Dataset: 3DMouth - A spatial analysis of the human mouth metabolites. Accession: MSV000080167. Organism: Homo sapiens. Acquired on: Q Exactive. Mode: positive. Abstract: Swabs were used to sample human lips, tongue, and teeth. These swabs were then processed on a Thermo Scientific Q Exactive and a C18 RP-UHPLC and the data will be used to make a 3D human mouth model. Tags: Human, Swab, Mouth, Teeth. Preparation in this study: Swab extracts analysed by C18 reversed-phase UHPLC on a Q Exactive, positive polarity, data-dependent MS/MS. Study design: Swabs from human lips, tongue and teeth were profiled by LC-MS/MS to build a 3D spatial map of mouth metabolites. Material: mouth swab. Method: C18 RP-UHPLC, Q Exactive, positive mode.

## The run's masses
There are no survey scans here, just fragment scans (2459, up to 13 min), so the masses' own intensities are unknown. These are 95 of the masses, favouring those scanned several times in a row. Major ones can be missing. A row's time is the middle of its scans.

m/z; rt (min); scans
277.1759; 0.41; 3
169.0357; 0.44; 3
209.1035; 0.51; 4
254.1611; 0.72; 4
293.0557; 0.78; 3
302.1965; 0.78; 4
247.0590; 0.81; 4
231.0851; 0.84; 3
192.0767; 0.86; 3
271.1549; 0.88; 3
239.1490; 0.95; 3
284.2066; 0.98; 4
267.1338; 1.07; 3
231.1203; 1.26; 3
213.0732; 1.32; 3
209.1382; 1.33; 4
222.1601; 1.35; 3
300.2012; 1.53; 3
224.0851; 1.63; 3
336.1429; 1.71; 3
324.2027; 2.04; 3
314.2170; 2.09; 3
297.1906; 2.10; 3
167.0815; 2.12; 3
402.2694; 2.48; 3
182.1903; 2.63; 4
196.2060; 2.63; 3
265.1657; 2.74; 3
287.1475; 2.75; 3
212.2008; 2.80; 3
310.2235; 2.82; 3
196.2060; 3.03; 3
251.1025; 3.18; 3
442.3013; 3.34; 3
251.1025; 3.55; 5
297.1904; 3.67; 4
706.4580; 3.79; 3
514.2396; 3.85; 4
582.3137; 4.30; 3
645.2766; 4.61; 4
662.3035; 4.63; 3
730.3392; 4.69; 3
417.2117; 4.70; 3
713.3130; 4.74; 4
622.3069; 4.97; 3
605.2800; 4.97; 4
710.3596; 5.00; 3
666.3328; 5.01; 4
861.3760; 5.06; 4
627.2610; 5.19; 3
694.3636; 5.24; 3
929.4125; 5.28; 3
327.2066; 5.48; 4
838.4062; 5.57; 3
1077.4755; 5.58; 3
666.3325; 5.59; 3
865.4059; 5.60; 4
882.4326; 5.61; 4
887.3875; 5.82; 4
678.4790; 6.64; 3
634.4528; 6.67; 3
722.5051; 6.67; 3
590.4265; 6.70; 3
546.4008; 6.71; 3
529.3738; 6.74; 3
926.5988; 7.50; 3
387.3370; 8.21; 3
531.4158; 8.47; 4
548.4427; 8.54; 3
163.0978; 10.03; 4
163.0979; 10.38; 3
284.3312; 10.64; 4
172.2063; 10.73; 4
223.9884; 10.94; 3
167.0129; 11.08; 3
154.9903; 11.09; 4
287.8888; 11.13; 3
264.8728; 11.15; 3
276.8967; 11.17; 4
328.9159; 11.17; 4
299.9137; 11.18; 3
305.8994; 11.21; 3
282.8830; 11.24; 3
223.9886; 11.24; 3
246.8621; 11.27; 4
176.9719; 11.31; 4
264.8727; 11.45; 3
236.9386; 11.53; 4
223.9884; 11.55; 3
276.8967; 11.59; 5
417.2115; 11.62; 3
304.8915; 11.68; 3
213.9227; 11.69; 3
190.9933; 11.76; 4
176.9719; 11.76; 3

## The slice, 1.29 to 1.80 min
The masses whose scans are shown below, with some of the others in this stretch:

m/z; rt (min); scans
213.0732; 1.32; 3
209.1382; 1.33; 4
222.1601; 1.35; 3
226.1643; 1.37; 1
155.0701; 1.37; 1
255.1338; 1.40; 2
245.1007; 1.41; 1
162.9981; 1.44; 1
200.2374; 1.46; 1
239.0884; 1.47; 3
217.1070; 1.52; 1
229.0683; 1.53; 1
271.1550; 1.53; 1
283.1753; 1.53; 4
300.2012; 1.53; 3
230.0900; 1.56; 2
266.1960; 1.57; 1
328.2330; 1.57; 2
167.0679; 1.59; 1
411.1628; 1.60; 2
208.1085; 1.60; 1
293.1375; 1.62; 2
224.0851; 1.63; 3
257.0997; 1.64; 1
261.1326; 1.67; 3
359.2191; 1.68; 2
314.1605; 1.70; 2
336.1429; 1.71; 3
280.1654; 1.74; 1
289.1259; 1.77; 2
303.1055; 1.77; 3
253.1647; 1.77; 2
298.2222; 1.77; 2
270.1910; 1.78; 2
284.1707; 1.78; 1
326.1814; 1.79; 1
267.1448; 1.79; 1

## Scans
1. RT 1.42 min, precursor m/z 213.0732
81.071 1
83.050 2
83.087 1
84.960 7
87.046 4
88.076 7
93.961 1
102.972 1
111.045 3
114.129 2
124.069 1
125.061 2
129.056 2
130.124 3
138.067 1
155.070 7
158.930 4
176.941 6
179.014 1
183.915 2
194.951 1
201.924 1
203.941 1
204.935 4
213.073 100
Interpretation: Ion formula probably C8H14NaO5+. This scan alone may not settle the call.

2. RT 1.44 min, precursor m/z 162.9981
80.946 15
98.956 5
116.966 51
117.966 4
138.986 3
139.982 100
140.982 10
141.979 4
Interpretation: Reads as inorganic or metal-containing ion.

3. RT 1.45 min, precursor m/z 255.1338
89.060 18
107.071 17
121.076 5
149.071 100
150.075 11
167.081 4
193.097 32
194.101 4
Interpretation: Tentatively Cc1ccc(NC(=O)OCCOCCO)cc1N or a related isomer (C12H18N2O4, [M+H]+). Class: Benzene and substituted derivatives.
Chance of each structure for C12H18N2O4 [M+H]+:
Cc1ccc(NC(=O)OCCOCCO)cc1N: 0.39
Cc1ccc(N)cc1NC(=O)OCCOCCO: 0.21
Cc1c(N)cccc1NC(=O)OCCOCCO: 0.15
something else: 0.25
Peak assignments:
193.097 C10H13N2O2+
167.081 C8H11N2O2+
149.071 C8H9N2O+
121.076 C7H9N2+
107.071 C4H11O3+
89.060 C4H9O2+

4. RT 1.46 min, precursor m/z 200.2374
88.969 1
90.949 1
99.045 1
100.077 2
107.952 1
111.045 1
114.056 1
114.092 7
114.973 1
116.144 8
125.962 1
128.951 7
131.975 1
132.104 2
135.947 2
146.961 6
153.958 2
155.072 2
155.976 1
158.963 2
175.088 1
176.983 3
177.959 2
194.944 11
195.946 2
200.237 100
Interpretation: Ion formula probably C13H30N+. This scan alone may not settle the call.

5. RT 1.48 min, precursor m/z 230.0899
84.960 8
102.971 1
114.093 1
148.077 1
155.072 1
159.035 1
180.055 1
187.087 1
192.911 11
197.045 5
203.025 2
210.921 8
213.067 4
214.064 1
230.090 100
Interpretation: The ion is C10H13N3NaO2+. Another ion of the same compound would help confirm this.

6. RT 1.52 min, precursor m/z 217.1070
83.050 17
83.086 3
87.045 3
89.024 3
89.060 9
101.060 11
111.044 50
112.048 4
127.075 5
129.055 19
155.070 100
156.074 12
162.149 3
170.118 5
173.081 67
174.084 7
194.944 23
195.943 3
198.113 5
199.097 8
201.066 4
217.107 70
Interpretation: Tentatively Lactone G (AA-DEG), O=C1CCCCC(=O)OCCOCCO1 or a related isomer (C10H16O5, [M+H]+).
Chance of each structure for C10H16O5 [M+H]+:
Lactone G (AA-DEG), O=C1CCCCC(=O)OCCOCCO1: 0.45
something else: 0.55
Peak assignments:
217.107 C10H17O5+ precursor
199.097 C10H15O4+
129.055 C6H9O3+
127.075 C7H11O2+
111.044 C6H7O2+
101.060 C5H9O2+
89.060 C4H9O2+
83.050 C5H7O+

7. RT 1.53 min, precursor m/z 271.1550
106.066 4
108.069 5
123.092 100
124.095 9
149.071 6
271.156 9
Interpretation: Ion formula probably C15H19N4O+.
Chance of each structure for C15H18N4O [M+H]+:
1,3-bis(5-amino-2-methylphenyl)urea, Cc1ccc(N)cc1NC(=O)Nc1cc(N)ccc1C: 0.23
1,3-bis(3-amino-4-methylphenyl)urea, Cc1ccc(NC(=O)Nc2ccc(C)c(N)c2)cc1N: 0.07
something else: 0.70
Peak assignments:
271.156 C15H19N4O+ precursor
149.071 C8H9N2O+
123.092 C7H11N2+
106.066 C7H8N+

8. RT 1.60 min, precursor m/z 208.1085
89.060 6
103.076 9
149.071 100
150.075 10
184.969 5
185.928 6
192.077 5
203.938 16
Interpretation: C10H14N3O2+; most likely C10H13N3O2 as [M+H]+. No structure assigned.
Peak assignments:
192.077 C9H10N3O2+
149.071 C8H9N2O+
103.076 C5H11O2+

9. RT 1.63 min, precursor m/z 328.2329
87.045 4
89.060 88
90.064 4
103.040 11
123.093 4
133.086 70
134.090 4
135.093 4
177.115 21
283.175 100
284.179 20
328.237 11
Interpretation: Ion formula probably C14H34NO7+. Class: Organooxygen compounds.
Peak assignments:
328.237 C14H34NO7+ precursor
283.175 C12H27O7+
103.040 C4H7O3+
89.060 C4H9O2+
87.045 C4H7O2+

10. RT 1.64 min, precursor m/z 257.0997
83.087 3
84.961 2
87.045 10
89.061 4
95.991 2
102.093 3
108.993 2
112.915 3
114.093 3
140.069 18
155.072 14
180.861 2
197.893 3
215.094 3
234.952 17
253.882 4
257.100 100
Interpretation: Ion formula probably C10H18NaO6+. Another ion of the same compound would help confirm this.

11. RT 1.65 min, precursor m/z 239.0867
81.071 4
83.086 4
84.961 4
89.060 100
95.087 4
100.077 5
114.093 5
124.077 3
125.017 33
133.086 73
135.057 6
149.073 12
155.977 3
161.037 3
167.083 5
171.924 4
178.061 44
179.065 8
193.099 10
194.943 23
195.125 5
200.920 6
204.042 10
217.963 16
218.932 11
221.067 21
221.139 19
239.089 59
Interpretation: Tentatively Lactone G (AA-DEG), O=C1CCCCC(=O)OCCOCCO1 (C10H16O5, [M+Na]+). Another ion of the same compound would help confirm this.
Peak assignments:
239.089 C10H16NaO5+ precursor
89.060 C4H9O2+

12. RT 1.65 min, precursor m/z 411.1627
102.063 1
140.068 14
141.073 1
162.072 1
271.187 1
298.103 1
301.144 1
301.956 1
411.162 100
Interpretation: The ion is C18H28NaO9+. Another ion of the same compound would help confirm this.

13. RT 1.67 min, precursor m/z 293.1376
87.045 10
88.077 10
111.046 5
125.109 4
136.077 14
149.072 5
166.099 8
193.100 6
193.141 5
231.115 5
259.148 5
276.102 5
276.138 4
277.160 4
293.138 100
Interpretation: Ion formula probably C15H18N4NaO+. Another ion of the same compound would help confirm this.
Peak assignments:
293.138 C15H18N4NaO+ precursor
166.099 C8H12N3O+
149.072 C8H9N2O+
136.077 C8H10NO+
125.109 C7H13N2+
88.077 C4H10NO+

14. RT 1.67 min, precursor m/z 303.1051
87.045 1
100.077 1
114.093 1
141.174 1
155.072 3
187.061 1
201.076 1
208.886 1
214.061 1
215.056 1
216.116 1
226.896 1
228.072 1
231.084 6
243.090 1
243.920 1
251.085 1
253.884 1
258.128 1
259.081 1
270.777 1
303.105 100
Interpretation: C11H20NaO8+; most likely C11H20O8 as [M+Na]+. No structure assigned. This scan alone may not settle the call.
Peak assignments:
303.105 C11H20NaO8+ precursor
243.090 C11H15O6+
187.061 C8H11O5+
87.045 C4H7O2+

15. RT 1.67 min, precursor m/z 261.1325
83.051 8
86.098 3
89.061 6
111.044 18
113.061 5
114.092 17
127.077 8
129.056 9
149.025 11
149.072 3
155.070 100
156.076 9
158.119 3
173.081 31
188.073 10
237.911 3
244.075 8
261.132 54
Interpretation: Reads as magnesium adduct ion (MgC12H19N3O2+).

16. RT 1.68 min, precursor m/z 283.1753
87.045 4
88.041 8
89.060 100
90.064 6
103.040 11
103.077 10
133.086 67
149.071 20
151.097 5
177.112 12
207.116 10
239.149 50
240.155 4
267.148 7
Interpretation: C12H27O7+; most likely C12H26O7 as [M+H]+. No structure assigned.
Chance of each structure for C12H26O7 [M+H]+:
Hexaethylene glycol, OCCOCCOCCOCCOCCOCCO: 0.38
something else: 0.62
Peak assignments:
267.148 C11H23O7+
239.149 C10H23O6+
177.112 C8H17O4+
151.097 C6H15O4+
103.077 C5H11O2+
103.040 C4H7O3+
89.060 C4H9O2+

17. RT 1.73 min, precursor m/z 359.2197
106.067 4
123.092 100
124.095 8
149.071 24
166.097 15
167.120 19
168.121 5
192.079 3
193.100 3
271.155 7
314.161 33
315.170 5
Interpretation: Ion formula probably C18H27N6O2+.
Peak assignments:
314.161 C16H20N5O2+
271.155 C15H19N4O+
167.120 C9H15N2O+
166.097 C8H12N3O+
149.071 C8H9N2O+
123.092 C7H11N2+

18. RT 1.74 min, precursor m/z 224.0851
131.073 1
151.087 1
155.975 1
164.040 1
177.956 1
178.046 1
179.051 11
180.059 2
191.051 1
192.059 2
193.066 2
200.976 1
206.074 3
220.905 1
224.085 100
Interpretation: Reads as calcium adduct ion (CaC8H21O2Cl+).

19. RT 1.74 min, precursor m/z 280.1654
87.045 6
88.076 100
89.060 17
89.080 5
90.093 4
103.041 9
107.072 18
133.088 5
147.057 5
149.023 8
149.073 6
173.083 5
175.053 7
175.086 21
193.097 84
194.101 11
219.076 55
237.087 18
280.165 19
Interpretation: Ion formula probably C14H22N3O3+.
Peak assignments:
280.165 C14H22N3O3+ precursor
193.097 C10H13N2O2+
175.086 C10H11N2O+
149.073 C8H9N2O+
149.023 C8H5O3+
147.057 C8H7N2O+
107.072 C4H11O3+
103.041 C4H7O3+
88.076 C4H10NO+
87.045 C4H7O2+

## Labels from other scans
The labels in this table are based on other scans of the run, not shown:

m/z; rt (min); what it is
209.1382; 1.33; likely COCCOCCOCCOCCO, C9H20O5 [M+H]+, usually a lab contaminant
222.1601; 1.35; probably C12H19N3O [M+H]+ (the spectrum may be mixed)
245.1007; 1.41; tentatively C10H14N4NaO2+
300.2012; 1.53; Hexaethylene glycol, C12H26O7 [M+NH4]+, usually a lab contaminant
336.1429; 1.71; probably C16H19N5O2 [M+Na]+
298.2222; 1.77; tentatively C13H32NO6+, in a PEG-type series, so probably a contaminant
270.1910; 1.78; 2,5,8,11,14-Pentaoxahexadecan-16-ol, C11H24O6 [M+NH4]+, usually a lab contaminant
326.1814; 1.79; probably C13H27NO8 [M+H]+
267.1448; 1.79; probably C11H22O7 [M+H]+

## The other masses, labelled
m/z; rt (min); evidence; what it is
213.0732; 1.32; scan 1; tentatively C8H14NaO5+
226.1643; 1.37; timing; probably [M+NH4]+ of the molecule that gives 209.1382 (likely COCCOCCOCCOCCO), usually a lab contaminant
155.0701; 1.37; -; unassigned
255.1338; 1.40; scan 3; tentatively Cc1ccc(NC(=O)OCCOCCO)cc1N or an isomer, C12H18N2O4 [M+H]+
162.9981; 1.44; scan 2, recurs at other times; probably an inorganic or metal-containing ion (perhaps background, or a peak's tail)
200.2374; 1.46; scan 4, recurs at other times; tentatively C13H30N+ (perhaps background, or a peak's tail)
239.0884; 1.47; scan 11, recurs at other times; tentatively Lactone G (AA-DEG), C10H16O5 [M+Na]+, usually a lab contaminant (perhaps background, or a peak's tail)
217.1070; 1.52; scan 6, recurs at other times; tentatively Lactone G (AA-DEG) or an isomer, C10H16O5 [M+H]+, usually a lab contaminant (perhaps background, or a peak's tail)
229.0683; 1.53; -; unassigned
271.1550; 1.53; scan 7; tentatively C15H19N4O+
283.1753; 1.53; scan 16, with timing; probably [M+H]+ of the molecule that gives 300.2012 (Hexaethylene glycol), usually a lab contaminant
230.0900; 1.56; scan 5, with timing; probably [M+Na]+ of the molecule that gives 208.1085 (C10H13N3O2)
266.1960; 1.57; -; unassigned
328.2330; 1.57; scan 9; tentatively C14H34NO7+
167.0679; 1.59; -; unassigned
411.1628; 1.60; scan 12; probably C18H28NaO9+
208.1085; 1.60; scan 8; probably C10H13N3O2 [M+H]+
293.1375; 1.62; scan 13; tentatively C15H18N4NaO+
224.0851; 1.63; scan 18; probably a calcium adduct ion
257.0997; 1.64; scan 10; tentatively C10H18NaO6+
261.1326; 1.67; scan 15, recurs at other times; probably a magnesium adduct ion (perhaps background, or a peak's tail)
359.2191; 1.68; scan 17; tentatively C18H27N6O2+
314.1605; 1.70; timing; probably [M+H]+ of the molecule that gives 336.1429 (C16H19N5O2)
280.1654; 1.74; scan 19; tentatively C14H22N3O3+
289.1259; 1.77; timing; probably [M+Na]+ of the molecule that gives 267.1448 (C11H22O7)
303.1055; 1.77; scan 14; probably C11H20O8 [M+Na]+
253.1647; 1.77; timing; probably [M+H]+ of the molecule that gives 270.1910 (2,5,8,11,14-Pentaoxahexadecan-16-ol), usually a lab contaminant
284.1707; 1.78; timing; probably [M+NH4]+ of the molecule that gives 267.1448 (C11H22O7)

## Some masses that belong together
- At 1.33 min, 2 masses probably come from one molecule, likely COCCOCCOCCOCCO (C9H20O5), usually a lab contaminant: 209.1382 [M+H]+ and 226.1643 [M+NH4]+.
- At 1.53 min, 2 masses probably come from one molecule, Hexaethylene glycol (C12H26O7), usually a lab contaminant: 300.2012 [M+NH4]+ and 283.1753 [M+H]+.
- At 1.60 min, 2 masses probably come from one molecule, C10H13N3O2: 208.1085 [M+H]+ and 230.0900 [M+Na]+.
- At 1.71 min, 2 masses probably come from one molecule, C16H19N5O2: 336.1429 [M+Na]+ and 314.1605 [M+H]+.
- At 1.78 min, 2 masses probably come from one molecule, 2,5,8,11,14-Pentaoxahexadecan-16-ol (C11H24O6), usually a lab contaminant: 270.1910 [M+NH4]+ and 253.1647 [M+H]+.
- At 1.79 min, 3 masses probably come from one molecule, C11H22O7: 267.1448 [M+H]+, 289.1259 [M+Na]+ and 284.1707 [M+NH4]+.